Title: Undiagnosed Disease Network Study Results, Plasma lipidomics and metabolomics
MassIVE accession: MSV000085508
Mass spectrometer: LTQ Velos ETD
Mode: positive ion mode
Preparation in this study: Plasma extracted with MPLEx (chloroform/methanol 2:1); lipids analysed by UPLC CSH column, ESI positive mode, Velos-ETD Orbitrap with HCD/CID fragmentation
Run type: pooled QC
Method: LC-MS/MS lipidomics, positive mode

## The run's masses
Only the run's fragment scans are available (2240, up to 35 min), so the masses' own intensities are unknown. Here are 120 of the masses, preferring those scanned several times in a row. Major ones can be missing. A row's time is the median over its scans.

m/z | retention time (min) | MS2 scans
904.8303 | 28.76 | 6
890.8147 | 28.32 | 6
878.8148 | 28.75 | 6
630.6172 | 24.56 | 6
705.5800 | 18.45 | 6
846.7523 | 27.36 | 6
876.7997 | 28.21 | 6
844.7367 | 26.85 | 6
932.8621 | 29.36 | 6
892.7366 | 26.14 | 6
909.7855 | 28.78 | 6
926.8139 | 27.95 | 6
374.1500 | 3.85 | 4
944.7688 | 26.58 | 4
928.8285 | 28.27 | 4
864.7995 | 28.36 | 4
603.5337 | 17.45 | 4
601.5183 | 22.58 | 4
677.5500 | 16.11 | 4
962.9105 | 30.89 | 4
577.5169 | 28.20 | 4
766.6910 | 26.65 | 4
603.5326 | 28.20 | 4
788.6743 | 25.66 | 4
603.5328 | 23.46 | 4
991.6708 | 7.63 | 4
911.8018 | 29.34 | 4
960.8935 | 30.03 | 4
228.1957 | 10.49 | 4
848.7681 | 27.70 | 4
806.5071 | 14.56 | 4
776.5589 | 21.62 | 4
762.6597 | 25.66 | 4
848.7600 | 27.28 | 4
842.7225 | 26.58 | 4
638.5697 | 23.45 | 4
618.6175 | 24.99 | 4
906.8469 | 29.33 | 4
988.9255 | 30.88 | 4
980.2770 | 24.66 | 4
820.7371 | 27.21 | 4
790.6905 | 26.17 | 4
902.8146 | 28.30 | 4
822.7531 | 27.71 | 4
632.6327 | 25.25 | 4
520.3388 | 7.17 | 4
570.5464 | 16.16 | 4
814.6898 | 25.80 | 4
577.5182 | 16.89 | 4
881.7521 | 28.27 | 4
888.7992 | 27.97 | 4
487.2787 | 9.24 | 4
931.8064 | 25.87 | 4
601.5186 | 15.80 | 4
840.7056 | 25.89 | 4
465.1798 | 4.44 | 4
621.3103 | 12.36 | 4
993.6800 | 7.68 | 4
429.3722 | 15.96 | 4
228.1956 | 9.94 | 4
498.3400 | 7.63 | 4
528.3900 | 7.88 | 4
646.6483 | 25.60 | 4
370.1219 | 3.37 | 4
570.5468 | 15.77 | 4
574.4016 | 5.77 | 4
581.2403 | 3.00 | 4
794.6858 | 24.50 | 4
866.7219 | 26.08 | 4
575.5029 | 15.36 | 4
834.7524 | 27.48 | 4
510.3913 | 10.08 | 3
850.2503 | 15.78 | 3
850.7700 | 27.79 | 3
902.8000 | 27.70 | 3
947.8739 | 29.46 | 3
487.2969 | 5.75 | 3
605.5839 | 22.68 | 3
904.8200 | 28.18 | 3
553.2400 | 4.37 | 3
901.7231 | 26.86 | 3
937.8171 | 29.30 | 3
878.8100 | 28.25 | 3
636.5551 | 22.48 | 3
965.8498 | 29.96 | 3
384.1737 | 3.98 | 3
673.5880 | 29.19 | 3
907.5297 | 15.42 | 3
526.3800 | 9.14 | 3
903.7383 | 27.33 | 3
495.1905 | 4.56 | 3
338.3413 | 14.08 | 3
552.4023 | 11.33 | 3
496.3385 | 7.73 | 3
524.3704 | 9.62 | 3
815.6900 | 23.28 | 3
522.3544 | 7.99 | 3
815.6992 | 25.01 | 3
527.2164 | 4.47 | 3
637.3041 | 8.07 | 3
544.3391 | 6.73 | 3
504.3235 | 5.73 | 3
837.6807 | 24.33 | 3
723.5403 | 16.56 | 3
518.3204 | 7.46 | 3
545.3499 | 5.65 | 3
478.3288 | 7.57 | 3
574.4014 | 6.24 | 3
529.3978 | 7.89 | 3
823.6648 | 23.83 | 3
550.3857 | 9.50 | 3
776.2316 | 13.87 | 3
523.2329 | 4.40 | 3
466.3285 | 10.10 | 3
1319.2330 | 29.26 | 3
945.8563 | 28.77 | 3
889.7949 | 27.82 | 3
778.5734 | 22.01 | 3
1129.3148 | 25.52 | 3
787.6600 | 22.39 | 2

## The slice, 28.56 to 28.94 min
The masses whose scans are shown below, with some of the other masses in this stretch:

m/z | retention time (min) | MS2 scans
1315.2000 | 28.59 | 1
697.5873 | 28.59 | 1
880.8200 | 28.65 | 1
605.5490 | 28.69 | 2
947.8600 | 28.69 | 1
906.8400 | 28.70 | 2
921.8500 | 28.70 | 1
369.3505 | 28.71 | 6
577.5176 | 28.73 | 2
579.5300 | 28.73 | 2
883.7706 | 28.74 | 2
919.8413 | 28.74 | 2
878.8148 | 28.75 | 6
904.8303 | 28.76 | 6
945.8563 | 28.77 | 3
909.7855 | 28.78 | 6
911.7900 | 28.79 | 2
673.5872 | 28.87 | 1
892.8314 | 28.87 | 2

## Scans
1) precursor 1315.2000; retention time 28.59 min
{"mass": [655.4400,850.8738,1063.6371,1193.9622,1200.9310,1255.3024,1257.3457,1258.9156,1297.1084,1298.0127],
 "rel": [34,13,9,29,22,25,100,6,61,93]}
Composition C90H156NO4+; not identified further. This ion alone may not settle the call. Some main peaks are unassigned, so the spectrum may be mixed.

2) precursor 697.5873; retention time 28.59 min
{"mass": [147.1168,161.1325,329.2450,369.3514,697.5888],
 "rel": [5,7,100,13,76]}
Likely formula C47H78O2 ([M+Na]+, ion C47H78NaO2+). Class: Steroids and steroid derivatives.
Peaks:
- m/z 147.1168 C11H15+
- m/z 161.1325 C12H17+
- m/z 329.2450 C20H34NaO2+
- m/z 369.3514 C27H45+
- m/z 697.5888 precursor

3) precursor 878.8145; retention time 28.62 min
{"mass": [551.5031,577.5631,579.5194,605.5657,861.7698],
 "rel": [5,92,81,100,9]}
Ion formula probably C55H108NO6+.

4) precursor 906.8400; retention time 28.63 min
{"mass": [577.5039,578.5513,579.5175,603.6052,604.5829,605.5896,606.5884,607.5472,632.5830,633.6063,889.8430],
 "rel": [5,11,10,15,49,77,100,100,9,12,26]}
Composition C57H110NO6+; not identified further. What was isolated is the M+2 isotope of that ion.

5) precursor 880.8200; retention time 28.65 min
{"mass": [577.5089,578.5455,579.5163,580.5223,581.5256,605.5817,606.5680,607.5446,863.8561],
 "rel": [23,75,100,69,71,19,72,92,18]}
Ion formula probably C55H108NO6+. What was isolated is the M+2 isotope of that ion.

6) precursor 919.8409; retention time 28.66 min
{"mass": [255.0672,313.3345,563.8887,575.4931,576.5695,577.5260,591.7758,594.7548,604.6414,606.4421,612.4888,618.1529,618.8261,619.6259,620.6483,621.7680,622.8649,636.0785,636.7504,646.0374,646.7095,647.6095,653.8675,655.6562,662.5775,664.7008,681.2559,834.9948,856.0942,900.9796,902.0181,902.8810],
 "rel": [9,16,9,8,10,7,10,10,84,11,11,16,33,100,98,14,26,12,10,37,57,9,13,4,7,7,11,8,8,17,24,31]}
Ion formula probably C57H111N2O6+. This ion alone may not settle the call.

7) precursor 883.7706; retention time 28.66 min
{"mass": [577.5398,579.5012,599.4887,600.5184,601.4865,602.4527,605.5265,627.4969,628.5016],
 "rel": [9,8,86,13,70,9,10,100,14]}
Ion formula probably C55H104NaO6+. This scan alone may not settle the call.

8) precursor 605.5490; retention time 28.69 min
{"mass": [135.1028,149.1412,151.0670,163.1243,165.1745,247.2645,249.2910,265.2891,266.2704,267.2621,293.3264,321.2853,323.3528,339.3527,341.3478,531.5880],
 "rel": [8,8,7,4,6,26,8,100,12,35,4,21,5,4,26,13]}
Ion formula probably C39H73O4+.

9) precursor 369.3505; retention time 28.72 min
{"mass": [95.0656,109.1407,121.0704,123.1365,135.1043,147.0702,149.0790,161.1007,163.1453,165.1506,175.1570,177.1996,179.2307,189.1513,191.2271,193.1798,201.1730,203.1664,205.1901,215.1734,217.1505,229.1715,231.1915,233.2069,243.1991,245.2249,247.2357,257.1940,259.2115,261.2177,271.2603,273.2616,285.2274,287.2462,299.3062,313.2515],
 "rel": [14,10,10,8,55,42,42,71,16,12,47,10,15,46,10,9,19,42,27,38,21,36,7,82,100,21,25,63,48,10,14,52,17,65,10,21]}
Composition C27H45+; not identified further. This scan alone may not settle the call. Some main peaks are unassigned, so the spectrum may be mixed.

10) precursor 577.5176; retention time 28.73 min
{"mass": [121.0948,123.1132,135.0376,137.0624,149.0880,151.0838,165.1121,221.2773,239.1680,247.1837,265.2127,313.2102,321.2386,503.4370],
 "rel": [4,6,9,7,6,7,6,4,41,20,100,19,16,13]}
Composition C37H69O4+; not identified further. This scan alone may not settle the call.

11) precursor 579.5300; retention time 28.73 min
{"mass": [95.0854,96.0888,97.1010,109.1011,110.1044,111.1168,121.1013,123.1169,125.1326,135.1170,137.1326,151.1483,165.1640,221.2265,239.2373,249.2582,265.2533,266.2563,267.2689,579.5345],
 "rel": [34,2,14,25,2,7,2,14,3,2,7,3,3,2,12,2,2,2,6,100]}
Ion formula probably C37H71O4+.
Peaks:
- m/z 95.0854 C7H11+
- m/z 97.1010 C7H13+
- m/z 109.1011 C8H13+
- m/z 111.1168 C8H15+
- m/z 121.1013 C9H13+
- m/z 123.1169 C9H15+
- m/z 125.1326 C9H17+
- m/z 135.1170 C10H15+
- m/z 137.1326 C10H17+
- m/z 151.1483 C11H19+
- m/z 165.1640 C12H21+
- m/z 221.2265 C16H29+
- m/z 239.2373 C16H31O+
- m/z 249.2582 C18H33+
- m/z 265.2533 C18H33O+
- m/z 267.2689 C18H35O+
- m/z 579.5345 precursor

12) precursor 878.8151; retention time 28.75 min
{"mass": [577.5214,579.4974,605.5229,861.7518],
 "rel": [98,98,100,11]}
Ion formula probably C55H108NO6+. This scan alone may not settle the call.

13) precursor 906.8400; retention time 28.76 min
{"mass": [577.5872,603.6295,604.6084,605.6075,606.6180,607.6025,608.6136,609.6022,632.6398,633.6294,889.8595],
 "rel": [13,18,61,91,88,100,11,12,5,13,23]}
Ion formula probably C57H110NO6+. What was isolated is the M+2 isotope of that ion.

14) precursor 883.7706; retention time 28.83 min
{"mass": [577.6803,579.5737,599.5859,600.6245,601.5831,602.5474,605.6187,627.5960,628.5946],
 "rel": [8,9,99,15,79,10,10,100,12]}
Composition C55H104NaO6+; not identified further. This scan alone may not settle the call.

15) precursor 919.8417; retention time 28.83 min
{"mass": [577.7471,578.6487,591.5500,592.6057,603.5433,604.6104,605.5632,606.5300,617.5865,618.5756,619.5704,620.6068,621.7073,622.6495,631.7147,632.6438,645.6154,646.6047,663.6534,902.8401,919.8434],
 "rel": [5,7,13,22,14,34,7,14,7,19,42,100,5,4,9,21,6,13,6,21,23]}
Ion formula probably C57H111N2O6+. This ion alone may not settle the call.

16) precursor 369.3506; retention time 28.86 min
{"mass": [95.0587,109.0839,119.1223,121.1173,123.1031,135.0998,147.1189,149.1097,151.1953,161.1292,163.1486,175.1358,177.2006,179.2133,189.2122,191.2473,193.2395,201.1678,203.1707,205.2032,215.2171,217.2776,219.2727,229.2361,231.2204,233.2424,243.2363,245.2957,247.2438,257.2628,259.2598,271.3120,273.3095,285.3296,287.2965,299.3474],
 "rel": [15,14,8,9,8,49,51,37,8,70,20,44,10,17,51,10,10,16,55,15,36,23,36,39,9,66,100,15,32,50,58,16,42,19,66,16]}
Ion formula probably C27H45+. This scan alone may not settle the call. Some main peaks are unassigned, so the spectrum may be mixed.

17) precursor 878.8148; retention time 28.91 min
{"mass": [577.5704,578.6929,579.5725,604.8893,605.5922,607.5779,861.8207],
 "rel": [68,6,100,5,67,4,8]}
Ion formula probably C55H108NO6+. This scan alone may not settle the call.

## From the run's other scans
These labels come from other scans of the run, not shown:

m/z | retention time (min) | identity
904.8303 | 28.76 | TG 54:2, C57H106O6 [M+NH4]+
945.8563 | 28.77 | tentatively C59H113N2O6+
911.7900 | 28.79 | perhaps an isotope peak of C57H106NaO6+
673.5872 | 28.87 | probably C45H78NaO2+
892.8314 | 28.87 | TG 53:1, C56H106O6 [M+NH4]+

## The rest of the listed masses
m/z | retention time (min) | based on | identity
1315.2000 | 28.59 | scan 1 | probably C90H156NO4+ (the spectrum may be mixed)
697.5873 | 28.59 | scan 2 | probably C47H78O2 [M+Na]+
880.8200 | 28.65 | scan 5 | perhaps an isotope peak of C55H108NO6+
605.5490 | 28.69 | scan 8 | tentatively C39H73O4+
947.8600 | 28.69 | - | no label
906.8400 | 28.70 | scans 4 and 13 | perhaps an isotope peak of C57H110NO6+
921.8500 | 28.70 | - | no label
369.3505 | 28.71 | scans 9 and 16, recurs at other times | probably C27H45+ (the spectrum may be mixed) (perhaps background, or a peak's tail)
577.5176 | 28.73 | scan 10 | probably C37H69O4+
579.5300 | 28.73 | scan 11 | tentatively C37H71O4+
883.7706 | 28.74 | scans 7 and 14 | tentatively C55H104NaO6+
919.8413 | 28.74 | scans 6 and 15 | tentatively C57H111N2O6+
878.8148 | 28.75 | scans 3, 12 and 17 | tentatively C55H108NO6+
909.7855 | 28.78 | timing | probably [M+Na]+ of the molecule that gives 904.8303 (TG 54:2)

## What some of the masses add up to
- At 28.76 min, 2 masses probably come from one molecule, TG 54:2 (C57H106O6): 904.8303 [M+NH4]+ and 909.7855 [M+Na]+.